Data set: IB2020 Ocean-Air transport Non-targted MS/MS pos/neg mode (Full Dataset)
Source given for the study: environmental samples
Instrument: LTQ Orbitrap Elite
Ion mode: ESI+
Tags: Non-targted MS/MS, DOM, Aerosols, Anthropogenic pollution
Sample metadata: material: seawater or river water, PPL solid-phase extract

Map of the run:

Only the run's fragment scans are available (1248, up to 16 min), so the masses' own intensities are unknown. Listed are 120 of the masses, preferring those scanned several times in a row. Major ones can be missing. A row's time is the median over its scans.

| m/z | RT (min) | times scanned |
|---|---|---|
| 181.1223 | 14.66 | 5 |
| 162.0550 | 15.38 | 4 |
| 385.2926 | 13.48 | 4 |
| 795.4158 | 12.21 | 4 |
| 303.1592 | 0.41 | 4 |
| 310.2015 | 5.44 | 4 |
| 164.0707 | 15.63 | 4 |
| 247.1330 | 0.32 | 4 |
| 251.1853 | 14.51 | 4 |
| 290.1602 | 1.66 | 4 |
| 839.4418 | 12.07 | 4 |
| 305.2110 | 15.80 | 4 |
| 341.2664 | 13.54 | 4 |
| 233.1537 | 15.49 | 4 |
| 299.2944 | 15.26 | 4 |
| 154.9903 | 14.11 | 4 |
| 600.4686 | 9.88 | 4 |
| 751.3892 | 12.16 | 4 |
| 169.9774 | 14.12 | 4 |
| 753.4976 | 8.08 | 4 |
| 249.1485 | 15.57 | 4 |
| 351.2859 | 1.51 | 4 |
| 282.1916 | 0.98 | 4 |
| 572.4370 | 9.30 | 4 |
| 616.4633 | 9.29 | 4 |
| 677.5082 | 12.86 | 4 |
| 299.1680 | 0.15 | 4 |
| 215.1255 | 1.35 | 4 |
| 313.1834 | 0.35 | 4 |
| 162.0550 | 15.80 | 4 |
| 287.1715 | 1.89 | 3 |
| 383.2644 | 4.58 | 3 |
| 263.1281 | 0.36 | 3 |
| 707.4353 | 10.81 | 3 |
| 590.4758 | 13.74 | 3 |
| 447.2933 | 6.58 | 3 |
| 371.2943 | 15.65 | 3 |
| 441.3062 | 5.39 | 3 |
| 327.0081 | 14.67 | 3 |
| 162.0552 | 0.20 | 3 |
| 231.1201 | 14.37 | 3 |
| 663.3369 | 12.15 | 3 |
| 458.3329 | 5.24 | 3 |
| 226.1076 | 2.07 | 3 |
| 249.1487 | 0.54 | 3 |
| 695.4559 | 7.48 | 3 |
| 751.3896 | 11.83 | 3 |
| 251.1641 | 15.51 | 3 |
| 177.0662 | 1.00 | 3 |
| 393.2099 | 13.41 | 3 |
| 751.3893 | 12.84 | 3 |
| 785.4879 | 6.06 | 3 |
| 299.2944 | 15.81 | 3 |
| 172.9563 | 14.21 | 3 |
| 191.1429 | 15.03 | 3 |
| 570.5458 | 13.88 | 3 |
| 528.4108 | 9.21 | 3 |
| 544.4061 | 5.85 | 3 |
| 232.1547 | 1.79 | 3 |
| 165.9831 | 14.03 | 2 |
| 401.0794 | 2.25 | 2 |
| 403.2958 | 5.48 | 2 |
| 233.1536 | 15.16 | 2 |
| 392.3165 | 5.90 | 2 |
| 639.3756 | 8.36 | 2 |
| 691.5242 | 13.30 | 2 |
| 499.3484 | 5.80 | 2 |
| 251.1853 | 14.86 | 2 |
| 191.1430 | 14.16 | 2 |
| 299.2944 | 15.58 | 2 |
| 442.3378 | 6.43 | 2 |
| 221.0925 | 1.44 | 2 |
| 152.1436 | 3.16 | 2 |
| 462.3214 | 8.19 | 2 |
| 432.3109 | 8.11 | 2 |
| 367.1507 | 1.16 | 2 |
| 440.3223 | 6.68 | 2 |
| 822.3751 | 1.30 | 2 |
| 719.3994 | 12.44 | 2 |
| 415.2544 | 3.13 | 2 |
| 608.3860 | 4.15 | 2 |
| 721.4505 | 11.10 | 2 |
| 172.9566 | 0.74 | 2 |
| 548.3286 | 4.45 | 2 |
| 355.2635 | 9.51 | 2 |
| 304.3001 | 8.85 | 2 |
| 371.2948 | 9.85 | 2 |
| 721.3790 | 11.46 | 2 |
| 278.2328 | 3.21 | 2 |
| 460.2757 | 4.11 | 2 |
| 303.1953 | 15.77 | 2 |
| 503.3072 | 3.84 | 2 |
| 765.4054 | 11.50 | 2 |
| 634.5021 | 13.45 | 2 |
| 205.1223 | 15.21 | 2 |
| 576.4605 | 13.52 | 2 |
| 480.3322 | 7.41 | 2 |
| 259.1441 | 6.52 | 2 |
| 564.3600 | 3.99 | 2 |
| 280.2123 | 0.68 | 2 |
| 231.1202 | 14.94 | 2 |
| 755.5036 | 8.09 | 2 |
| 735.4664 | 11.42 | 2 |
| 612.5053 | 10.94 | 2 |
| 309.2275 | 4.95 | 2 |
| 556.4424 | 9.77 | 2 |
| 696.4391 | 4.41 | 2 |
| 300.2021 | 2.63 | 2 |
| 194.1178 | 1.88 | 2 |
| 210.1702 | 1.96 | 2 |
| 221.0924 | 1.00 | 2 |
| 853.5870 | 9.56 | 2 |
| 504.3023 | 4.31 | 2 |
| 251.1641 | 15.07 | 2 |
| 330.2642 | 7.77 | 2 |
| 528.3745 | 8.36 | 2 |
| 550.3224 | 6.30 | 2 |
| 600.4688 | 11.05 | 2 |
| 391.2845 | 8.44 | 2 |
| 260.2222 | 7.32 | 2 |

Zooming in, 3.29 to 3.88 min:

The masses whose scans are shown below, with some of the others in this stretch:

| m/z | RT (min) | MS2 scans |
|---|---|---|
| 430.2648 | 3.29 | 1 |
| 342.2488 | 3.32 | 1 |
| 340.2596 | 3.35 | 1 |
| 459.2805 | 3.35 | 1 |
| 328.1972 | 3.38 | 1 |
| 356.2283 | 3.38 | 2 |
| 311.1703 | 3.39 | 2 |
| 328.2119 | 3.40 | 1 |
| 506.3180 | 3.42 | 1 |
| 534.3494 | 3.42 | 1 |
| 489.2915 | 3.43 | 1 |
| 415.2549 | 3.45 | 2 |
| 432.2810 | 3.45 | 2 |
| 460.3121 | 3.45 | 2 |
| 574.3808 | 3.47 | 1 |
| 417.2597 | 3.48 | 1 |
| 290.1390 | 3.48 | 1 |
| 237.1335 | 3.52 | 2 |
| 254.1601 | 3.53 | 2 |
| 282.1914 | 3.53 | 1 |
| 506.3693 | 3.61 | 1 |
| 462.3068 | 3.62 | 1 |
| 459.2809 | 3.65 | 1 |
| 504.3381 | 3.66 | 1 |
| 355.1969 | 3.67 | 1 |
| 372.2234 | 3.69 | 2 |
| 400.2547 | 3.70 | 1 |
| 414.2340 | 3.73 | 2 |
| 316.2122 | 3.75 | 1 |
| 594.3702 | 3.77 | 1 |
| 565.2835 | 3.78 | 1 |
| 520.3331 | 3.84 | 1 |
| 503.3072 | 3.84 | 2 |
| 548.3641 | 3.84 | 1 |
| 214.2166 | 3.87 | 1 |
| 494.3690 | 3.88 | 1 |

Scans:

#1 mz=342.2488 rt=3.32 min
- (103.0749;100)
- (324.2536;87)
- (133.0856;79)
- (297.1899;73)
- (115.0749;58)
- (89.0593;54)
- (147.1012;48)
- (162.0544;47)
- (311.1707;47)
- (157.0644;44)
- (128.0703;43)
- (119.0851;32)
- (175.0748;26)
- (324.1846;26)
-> Tentative composition C15H36NO7+. A better scan would help confirm this. (p = 0.79).
Peaks:
  89.0593 C4H9O2+
  103.0749 C5H11O2+
  115.0749 C6H11O2+
  119.0851 C9H11+
  133.0856 C6H13O3+
  147.1012 C7H15O3+
  297.1899 C13H29O7+ (C2H7N lost)

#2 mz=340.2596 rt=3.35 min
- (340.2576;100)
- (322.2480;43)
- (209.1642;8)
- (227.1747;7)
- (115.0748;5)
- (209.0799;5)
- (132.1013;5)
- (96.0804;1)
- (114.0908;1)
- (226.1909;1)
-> [M+H]+ of C18H33N3O3, probably O=C1CCCCCNC(=O)CCCCCNC(=O)CCCCCN1. (p = 0.73).
Peaks:
  115.0748 C6H11O2+
  132.1013 C6H14NO2+
  209.1642 C12H21N2O+
  227.1747 C12H23N2O2+
  322.2480 C18H32N3O2+ (H2O lost)
  340.2576 C18H34N3O3+ precursor
Possible structures for C18H33N3O3 [M+H]+ (probability):
  O=C1CCCCCNC(=O)CCCCCNC(=O)CCCCCN1 0.73
  something else 0.27

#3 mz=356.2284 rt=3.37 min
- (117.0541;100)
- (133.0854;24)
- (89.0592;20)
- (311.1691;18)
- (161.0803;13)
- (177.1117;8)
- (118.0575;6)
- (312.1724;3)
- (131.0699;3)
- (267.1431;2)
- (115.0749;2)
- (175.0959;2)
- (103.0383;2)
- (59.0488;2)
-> Ion C15H34NO8+, likely [M+NH4]+ of C15H30O8; structure open. (p = 0.96).
Peaks:
  89.0592 C4H9O2+
  117.0541 C5H9O3+
  133.0854 C6H13O3+
  161.0803 C7H13O4+
  177.1117 C8H17O4+
  311.1691 C13H27O8+ (C2H7N lost)

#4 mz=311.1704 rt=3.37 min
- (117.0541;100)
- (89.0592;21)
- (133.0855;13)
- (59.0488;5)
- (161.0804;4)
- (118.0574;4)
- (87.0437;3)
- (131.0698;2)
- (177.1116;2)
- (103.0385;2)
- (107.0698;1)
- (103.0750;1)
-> Ion formula C13H27O8+; adduct and structure open. (p = 1.00). Likely class: Carboxylic acids and derivatives.
Peaks:
  59.0488 C3H7O+
  89.0592 C4H9O2+
  117.0541 C5H9O3+
  133.0855 C6H13O3+
  161.0804 C7H13O4+

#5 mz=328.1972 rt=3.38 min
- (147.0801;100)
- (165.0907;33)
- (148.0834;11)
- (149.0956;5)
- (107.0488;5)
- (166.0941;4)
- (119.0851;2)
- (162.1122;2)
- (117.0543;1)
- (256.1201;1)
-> Ion C13H30NO8+, likely [M+NH4]+ of C13H26O8; structure open. A better scan would help confirm this. (p = 0.87).
Peaks:
  107.0488 C7H7O+
  147.0801 C10H11O+
  149.0956 C10H13O+
  165.0907 C10H13O2+

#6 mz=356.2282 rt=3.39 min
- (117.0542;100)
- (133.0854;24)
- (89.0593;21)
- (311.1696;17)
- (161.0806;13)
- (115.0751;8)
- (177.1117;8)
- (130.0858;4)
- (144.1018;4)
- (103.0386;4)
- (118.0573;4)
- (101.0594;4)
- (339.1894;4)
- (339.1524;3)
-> Ion C15H34NO8+, likely [M+NH4]+ of C15H30O8; structure open. (p = 0.93).
Peaks:
  89.0593 C4H9O2+
  115.0751 C6H11O2+
  117.0542 C5H9O3+
  133.0854 C6H13O3+
  161.0806 C7H13O4+
  177.1117 C8H17O4+
  311.1696 C13H27O8+ (C2H7N lost)

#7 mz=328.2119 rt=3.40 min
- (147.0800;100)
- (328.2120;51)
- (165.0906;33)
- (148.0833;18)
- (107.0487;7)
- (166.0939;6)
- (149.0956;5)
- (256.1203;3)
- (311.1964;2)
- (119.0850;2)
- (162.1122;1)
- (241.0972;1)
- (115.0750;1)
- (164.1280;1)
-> Tentative composition C17H30NO5+. Another ion of the same compound would help confirm this. (p = 0.59).
Peaks:
  107.0487 C7H7O+
  147.0800 C10H11O+
  149.0956 C10H13O+
  165.0906 C10H13O2+
  328.2120 C17H30NO5+ precursor

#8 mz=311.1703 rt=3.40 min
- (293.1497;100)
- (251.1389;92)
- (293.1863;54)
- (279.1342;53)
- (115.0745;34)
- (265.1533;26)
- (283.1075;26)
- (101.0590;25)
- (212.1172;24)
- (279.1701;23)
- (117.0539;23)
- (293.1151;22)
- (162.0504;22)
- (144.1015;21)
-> By mass alone: 144.1015 C7H14NO2+, 117.0539 C5H9O3+, 115.0745 C6H11O2+, 101.0590 C5H9O2+. Formula: undetermined. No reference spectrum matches.

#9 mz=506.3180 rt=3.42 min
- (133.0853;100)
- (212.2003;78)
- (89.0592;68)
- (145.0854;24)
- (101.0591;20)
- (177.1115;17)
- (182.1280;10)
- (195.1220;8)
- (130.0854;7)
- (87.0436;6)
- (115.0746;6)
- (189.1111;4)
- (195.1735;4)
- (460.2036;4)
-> Ion formula C21H48NO12+; adduct and structure open. (p = 1.00).
Peaks:
  87.0436 C4H7O2+
  89.0592 C4H9O2+
  101.0591 C5H9O2+
  115.0746 C6H11O2+
  133.0853 C6H13O3+
  145.0854 C7H13O3+
  177.1115 C8H17O4+
  189.1111 C9H17O4+
  195.1220 C8H19O5+
  195.1735 C13H23O+
  212.2003 C13H26NO+

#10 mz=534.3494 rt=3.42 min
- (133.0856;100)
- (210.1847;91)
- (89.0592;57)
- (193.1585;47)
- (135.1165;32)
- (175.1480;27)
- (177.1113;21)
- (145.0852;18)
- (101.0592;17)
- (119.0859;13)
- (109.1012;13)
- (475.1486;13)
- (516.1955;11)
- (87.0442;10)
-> Ion formula C23H52NO12+; adduct and structure open. A better scan would help confirm this. (p = 0.93).
Peaks:
  87.0442 C4H7O2+
  89.0592 C4H9O2+
  101.0592 C5H9O2+
  109.1012 C8H13+
  119.0859 C9H11+
  133.0856 C6H13O3+
  135.1165 C10H15+
  145.0852 C7H13O3+
  175.1480 C13H19+
  177.1113 C8H17O4+
  193.1585 C13H21O+
  210.1847 C13H24NO+

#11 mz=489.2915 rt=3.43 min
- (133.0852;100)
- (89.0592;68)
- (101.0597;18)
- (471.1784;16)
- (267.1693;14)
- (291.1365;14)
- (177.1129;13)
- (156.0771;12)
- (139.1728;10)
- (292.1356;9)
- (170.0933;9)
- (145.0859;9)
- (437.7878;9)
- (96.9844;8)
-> Ion C21H45O12+, likely [M+H]+ of C21H44O12; structure open. A better scan would help confirm this. (p = 0.90).
Peaks:
  89.0592 C4H9O2+
  101.0597 C5H9O2+
  133.0852 C6H13O3+
  145.0859 C7H13O3+

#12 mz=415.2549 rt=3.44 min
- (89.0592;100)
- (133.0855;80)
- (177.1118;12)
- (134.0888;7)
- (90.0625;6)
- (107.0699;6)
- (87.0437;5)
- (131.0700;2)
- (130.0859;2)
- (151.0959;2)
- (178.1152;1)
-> Formula C18H38O10, ion [M+H]+. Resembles Nonaethylene glycol (O(CCO)CCOCCOCCOCCOCCOCCOCCOCCO) but not peak for peak; possibly an isomer.
Peaks:
  87.0437 C4H7O2+
  89.0592 C4H9O2+
  107.0699 C4H11O3+
  131.0700 C6H11O3+
  133.0855 C6H13O3+
  177.1118 C8H17O4+

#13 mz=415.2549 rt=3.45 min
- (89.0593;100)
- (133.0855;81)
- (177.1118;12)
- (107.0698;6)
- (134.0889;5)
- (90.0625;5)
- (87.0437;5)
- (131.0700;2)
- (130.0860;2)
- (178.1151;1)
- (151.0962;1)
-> Level 3: C18H38O10 | [M+H]+ | Nonaethylene glycol or isomer | O(CCOCCOCCOCCO)CCOCCOCCOCCOCCO.
Peaks:
  87.0437 C4H7O2+
  89.0593 C4H9O2+
  107.0698 C4H11O3+
  131.0700 C6H11O3+
  133.0855 C6H13O3+
  177.1118 C8H17O4+

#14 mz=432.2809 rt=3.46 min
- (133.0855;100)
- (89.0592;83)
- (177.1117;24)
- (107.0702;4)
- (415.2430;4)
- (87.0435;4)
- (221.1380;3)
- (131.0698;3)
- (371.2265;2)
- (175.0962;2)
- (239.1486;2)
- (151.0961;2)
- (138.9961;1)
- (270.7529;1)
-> Elutes with scan 12, and together they fit one molecule, C18H38O10, as [M+H]+ there and [M+NH4]+ here. [M+NH4]+ of C18H38O10, probably Nonaethylene glycol, OCCOCCOCCOCCOCCOCCOCCOCCOCCO. (p = 0.87). Likely class: Organooxygen compounds.
Peaks:
  89.0592 C4H9O2+
  107.0702 C4H11O3+
  133.0855 C6H13O3+
  177.1117 C8H17O4+
Possible structures for C18H38O10 [M+NH4]+ (probability):
  Nonaethylene glycol, OCCOCCOCCOCCOCCOCCOCCOCCOCCO 0.87
  something else 0.13

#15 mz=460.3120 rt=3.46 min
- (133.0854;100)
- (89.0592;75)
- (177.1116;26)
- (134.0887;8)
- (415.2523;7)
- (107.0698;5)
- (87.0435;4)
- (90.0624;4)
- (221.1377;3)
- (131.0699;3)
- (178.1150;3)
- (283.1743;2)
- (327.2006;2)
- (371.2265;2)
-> Tentatively PEG-10EO, CCOCCOCCOCCOCCOCCOCCOCCOCCOCCO (C20H42O10, [M+NH4]+). (p = 0.55). Likely class: Organooxygen compounds.
Peaks:
  89.0592 C4H9O2+
  107.0698 C4H11O3+
  133.0854 C6H13O3+
  177.1116 C8H17O4+
  415.2523 C18H39O10+ (C2H7N lost)
Possible structures for C20H42O10 [M+NH4]+ (probability):
  PEG-10EO, CCOCCOCCOCCOCCOCCOCCOCCOCCOCCO 0.55
  something else 0.45

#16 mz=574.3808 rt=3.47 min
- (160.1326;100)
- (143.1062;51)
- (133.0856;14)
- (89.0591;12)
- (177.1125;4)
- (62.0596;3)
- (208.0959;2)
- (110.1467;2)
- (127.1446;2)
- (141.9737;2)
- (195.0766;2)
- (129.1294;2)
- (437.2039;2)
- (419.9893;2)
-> Tentative composition C26H56NO12+. (p = 0.53).
Peaks:
  89.0591 C4H9O2+
  133.0856 C6H13O3+
  143.1062 C8H15O2+
  160.1326 C8H18NO2+

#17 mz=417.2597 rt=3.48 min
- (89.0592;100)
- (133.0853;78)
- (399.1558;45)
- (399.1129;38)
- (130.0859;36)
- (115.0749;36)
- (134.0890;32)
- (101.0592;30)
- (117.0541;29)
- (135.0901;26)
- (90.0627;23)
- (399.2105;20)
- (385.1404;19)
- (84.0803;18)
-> By mass alone: 133.0853 C6H13O3+, 130.0859 C6H12NO2+, 117.0541 C5H9O3+, 115.0749 C6H11O2+, 101.0592 C5H9O2+, 89.0592 C4H9O2+, 84.0803 C5H10N+. Commonly read as 133.0853 (polyethylene glycol unit), 89.0592 (polyethylene glycol unit), 84.0803 (lysine or pipecolate immonium), though other structures fit. Formula: undetermined. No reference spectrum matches.

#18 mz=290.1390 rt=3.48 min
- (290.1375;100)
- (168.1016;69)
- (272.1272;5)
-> Tentatively Benzoylecgonine, CN1C2CCC1C(C(=O)O)C(OC(=O)c1ccccc1)C2 (C16H19NO4, [M+H]+). (p = 0.53).
Peaks:
  168.1016 C9H14NO2+
  272.1272 C16H18NO3+ (H2O lost)
  290.1375 C16H20NO4+ precursor
Possible structures for C16H19NO4 [M+H]+ (probability):
  Benzoylecgonine, CN1C2CCC1C(C(=O)O)C(OC(=O)c1ccccc1)C2 0.53
  Norcocaine, COC(=O)C1C2CCC(CC1OC(=O)c1ccccc1)N2 0.20
  something else 0.27

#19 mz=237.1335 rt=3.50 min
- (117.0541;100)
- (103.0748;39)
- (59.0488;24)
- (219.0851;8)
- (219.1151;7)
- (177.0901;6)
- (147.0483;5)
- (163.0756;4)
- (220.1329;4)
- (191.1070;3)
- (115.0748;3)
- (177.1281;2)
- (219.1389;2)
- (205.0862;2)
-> Ion C10H21O6+, likely [M+H]+ of C10H20O6; structure open. (p = 0.97).
Peaks:
  59.0488 C3H7O+
  103.0748 C5H11O2+
  117.0541 C5H9O3+
Possible structures for C10H20O6 [M+H]+ (probability):
  methyl 2-[2-[2-(2-methoxyethoxy)ethoxy]ethoxy]acetate, COCCOCCOCCOCC(=O)OC 0.12
  2-[2-(2-methoxyethoxy)ethoxy]ethyl 2-methoxyacetate, COCCOCCOCCOC(=O)COC 0.06
  something else 0.82

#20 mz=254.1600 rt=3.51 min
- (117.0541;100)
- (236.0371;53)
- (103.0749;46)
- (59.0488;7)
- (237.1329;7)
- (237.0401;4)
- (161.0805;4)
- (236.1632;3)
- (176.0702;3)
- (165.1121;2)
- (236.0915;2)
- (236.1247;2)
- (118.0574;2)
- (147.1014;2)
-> Elutes with scan 19, and the two masses fit one molecule, C10H20O6, as [M+H]+ there and [M+NH4]+ here. So this ion is probably C10H24NO6+.
Peaks:
  59.0488 C3H7O+
  103.0749 C5H11O2+
  117.0541 C5H9O3+
  237.1329 C10H21O6+ (NH3 lost)
Possible structures for C10H20O6 [M+NH4]+ (probability):
  2-[2-(2-methoxyethoxy)ethoxy]ethyl 2-methoxyacetate, COCCOCCOCCOC(=O)COC 0.15
  methyl 2-[2-[2-(2-methoxyethoxy)ethoxy]ethoxy]acetate, COCCOCCOCCOCC(=O)OC 0.13
  COCCOCCOCCOC(=O)C(C)O (in silico) 0.12
  something else 0.60

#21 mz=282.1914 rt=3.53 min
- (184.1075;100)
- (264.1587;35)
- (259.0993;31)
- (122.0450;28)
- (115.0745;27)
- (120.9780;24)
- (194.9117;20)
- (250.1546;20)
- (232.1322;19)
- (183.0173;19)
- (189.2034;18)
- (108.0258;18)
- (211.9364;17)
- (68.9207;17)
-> Tentative composition C12H28NO6+. A better scan would help confirm this.

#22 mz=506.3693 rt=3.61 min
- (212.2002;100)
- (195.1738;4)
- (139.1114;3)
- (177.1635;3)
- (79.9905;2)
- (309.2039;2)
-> Tentative formulas, best first: C26H52NO8+, score 0.86. Assuming C26H52NO8+: fragment formulas: 212.2002 C13H26NO+, 195.1738 C13H23O+. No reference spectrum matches.

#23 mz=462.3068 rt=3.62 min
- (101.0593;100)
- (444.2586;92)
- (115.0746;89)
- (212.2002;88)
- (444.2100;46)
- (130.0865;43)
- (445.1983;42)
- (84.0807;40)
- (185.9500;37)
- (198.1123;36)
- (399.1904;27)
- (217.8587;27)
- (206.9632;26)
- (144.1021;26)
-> By mass alone: 115.0746 C6H11O2+, 101.0593 C5H9O2+, 84.0807 C5H10N+. Commonly read as 84.0807 (lysine or pipecolate immonium), though other structures fit. Formula: undetermined. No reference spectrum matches.

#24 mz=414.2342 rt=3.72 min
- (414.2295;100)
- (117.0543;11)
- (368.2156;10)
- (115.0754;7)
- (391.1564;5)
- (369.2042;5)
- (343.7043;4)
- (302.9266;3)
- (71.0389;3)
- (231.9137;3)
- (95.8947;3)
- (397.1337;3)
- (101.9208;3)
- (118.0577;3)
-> Ion formula C17H36NO10+; adduct and structure open. A better scan would help confirm this.

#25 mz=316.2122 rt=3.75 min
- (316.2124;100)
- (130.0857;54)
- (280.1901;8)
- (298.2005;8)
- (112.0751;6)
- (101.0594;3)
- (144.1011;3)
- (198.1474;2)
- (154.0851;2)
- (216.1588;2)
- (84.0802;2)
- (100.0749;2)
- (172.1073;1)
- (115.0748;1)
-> Tentative composition C16H30NO5+. (p = 0.82).
Peaks:
  101.0594 C5H9O2+
  112.0751 C6H10NO+
  130.0857 C6H12NO2+
  144.1011 C7H14NO2+
  154.0851 C8H12NO2+
  198.1474 C11H20NO2+
  216.1588 C11H22NO3+
  280.1901 C16H26NO3+ (2 H2O lost)
  298.2005 C16H28NO4+ (H2O lost)
  316.2124 C16H30NO5+ precursor

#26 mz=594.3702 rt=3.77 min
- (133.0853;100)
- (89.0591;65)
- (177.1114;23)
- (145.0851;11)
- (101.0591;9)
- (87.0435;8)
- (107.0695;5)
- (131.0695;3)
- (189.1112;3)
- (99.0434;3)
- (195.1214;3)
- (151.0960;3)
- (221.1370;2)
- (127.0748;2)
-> Ion C25H56NO14+, likely [M+NH4]+ of C25H52O14; structure open. (p = 0.97). Likely class: Glycerolipids.
Peaks:
  87.0435 C4H7O2+
  89.0591 C4H9O2+
  101.0591 C5H9O2+
  107.0695 C4H11O3+
  133.0853 C6H13O3+
  145.0851 C7H13O3+
  177.1114 C8H17O4+
Possible structures for C25H52O14 [M+NH4]+ (probability):
  OCCOCCOCCOCCOCCOCCOCC(O)COCCOCCOCCOCCOCCO (in silico) 0.07
  OCCOCCOCCOCCOCCOCCOCCOCCOCCOCCOCCOCC(O)CO (in silico) 0.05
  COC(O)COCCOCCOCCOCCOCCOCCOCCOCCOCCOCCOCCO 0.04
  OCCOCCOCCOCCOCCOCCOCCOCC(O)COCCOCCOCCOCCO (in silico) 0.03
  something else 0.81

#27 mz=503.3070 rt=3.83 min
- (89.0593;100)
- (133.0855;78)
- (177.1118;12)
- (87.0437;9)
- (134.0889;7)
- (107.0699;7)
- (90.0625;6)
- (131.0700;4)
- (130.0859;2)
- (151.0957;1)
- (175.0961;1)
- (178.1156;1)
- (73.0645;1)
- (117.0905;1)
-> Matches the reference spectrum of undecaethylene glycol. Formula C22H46O12, ion [M+H]+, structure OCCOCCOCCOCCOCCOCCOCCOCCOCCOCCOCCO.
Peaks:
  87.0437 C4H7O2+
  89.0593 C4H9O2+
  107.0699 C4H11O3+
  117.0905 C6H13O2+
  131.0700 C6H11O3+
  133.0855 C6H13O3+
  175.0961 C8H15O4+
  177.1118 C8H17O4+

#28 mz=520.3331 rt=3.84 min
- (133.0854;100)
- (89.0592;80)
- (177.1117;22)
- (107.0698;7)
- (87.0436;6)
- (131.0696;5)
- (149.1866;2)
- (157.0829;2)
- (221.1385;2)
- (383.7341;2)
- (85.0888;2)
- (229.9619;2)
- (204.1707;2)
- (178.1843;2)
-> Comes out with scan 27, and the two masses fit one molecule, C22H46O12, as [M+H]+ there and [M+NH4]+ here. undecaethylene glycol, C22H46O12, [M+NH4]+, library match (level 2). SMILES OCCOCCOCCOCCOCCOCCOCCOCCOCCOCCOCCO.
Peaks:
  87.0436 C4H7O2+
  89.0592 C4H9O2+
  131.0696 C6H11O3+
  133.0854 C6H13O3+
  177.1117 C8H17O4+

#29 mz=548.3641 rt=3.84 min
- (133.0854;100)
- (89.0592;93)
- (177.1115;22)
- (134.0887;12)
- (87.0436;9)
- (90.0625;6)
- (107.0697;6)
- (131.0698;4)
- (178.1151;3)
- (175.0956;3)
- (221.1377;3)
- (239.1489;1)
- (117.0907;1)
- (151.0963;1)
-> Ion C24H54NO12+, likely [M+NH4]+ of C24H50O12; structure open. (p = 0.95).
Peaks:
  87.0436 C4H7O2+
  89.0592 C4H9O2+
  107.0697 C4H11O3+
  131.0698 C6H11O3+
  133.0854 C6H13O3+
  177.1115 C8H17O4+
Possible structures for C24H50O12 [M+NH4]+ (probability):
  CCOCCOCCOCCOCCOCCOCCOCCOCCOCCOCCOCCO (in silico) 0.13
  something else 0.87

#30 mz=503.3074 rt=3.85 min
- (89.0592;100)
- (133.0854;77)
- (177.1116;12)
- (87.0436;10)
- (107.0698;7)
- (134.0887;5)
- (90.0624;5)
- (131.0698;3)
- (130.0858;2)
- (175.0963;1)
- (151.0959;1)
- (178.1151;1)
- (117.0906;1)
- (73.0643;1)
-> Neutral formula C22H46O12 ([M+H]+); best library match undecaethylene glycol, SMILES OCCOCCOCCOCCOCCOCCOCCOCCOCCOCCOCCO.
Peaks:
  87.0436 C4H7O2+
  89.0592 C4H9O2+
  107.0698 C4H11O3+
  117.0906 C6H13O2+
  131.0698 C6H11O3+
  133.0854 C6H13O3+
  175.0963 C8H15O4+
  177.1116 C8H17O4+

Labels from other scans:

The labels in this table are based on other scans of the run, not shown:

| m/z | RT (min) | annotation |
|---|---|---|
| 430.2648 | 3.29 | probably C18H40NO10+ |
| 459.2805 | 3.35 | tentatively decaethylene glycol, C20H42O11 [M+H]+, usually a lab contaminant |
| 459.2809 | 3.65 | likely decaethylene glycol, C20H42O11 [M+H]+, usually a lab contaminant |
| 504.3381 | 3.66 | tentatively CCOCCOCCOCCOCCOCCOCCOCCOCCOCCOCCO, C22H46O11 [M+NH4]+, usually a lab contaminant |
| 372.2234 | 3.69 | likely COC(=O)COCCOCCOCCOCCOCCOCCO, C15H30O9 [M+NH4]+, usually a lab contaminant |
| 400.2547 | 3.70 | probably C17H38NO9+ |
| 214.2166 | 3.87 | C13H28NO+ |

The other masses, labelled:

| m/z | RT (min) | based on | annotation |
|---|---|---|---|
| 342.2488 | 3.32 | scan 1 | tentatively C15H36NO7+ |
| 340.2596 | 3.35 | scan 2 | likely O=C1CCCCCNC(=O)CCCCCNC(=O)CCCCCN1, C18H33N3O3 [M+H]+, usually a lab contaminant |
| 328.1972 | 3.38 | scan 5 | probably C13H26O8 [M+NH4]+, in a PEG-type series, so probably a contaminant |
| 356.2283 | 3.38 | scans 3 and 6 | probably C15H30O8 [M+NH4]+ |
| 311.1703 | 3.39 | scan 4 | C13H27O8+, in a PEG-type series, so probably a contaminant |
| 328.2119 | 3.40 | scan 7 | tentatively C17H30NO5+ |
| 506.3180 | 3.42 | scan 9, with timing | probably [M+NH4]+ of the molecule that gives 489.2915 (C21H44O12) |
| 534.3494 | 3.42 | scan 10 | probably C23H52NO12+ |
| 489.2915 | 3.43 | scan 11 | probably C21H44O12 [M+H]+ |
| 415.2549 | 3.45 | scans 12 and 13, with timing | probably [M+H]+ of the molecule that gives 432.2810 (likely Nonaethylene glycol), usually a lab contaminant |
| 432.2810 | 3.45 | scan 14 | likely Nonaethylene glycol, C18H38O10 [M+NH4]+, usually a lab contaminant |
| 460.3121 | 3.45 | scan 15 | tentatively PEG-10EO, C20H42O10 [M+NH4]+, usually a lab contaminant |
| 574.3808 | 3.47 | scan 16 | tentatively C26H56NO12+ |
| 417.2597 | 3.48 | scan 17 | unknown |
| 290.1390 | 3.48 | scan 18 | tentatively Benzoylecgonine, C16H19NO4 [M+H]+ |
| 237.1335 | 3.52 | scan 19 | probably C10H20O6 [M+H]+ |
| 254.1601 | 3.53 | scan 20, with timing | probably [M+NH4]+ of the molecule that gives 237.1335 (C10H20O6) |
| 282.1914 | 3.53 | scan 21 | tentatively C12H28NO6+ |
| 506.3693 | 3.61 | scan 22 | unknown |
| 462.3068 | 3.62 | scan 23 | unknown |
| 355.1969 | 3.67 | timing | probably [M+H]+ of the molecule that gives 372.2234 (likely COC(=O)COCCOCCOCCOCCOCCOCCO), usually a lab contaminant |
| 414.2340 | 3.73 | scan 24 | probably C17H36NO10+ |
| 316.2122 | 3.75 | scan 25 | tentatively C16H30NO5+ |
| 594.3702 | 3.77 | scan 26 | probably C25H52O14 [M+NH4]+ |
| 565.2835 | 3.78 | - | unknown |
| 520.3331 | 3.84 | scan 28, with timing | probably [M+NH4]+ of the molecule that gives 503.3072 (putatively undecaethylene glycol), usually a lab contaminant |
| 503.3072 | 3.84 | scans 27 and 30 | putatively undecaethylene glycol, C22H46O12 [M+H]+, usually a lab contaminant |
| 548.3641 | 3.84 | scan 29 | probably C24H50O12 [M+NH4]+, in a PEG-type series, so probably a contaminant |
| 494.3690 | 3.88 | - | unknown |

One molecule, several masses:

- At 3.43 min, 2 masses probably come from one molecule, C21H44O12: 489.2915 [M+H]+ and 506.3180 [M+NH4]+.
- At 3.45 min, 2 masses probably come from one molecule, likely Nonaethylene glycol (C18H38O10), usually a lab contaminant: 432.2810 [M+NH4]+ and 415.2549 [M+H]+.
- At 3.52 min, 2 masses probably come from one molecule, C10H20O6: 237.1335 [M+H]+ and 254.1601 [M+NH4]+.
- At 3.69 min, 2 masses probably come from one molecule, likely COC(=O)COCCOCCOCCOCCOCCOCCO (C15H30O9), usually a lab contaminant: 372.2234 [M+NH4]+ and 355.1969 [M+H]+.
- At 3.84 min, 2 masses probably come from one molecule, putatively undecaethylene glycol (C22H46O12), usually a lab contaminant: 503.3072 [M+H]+ and 520.3331 [M+NH4]+.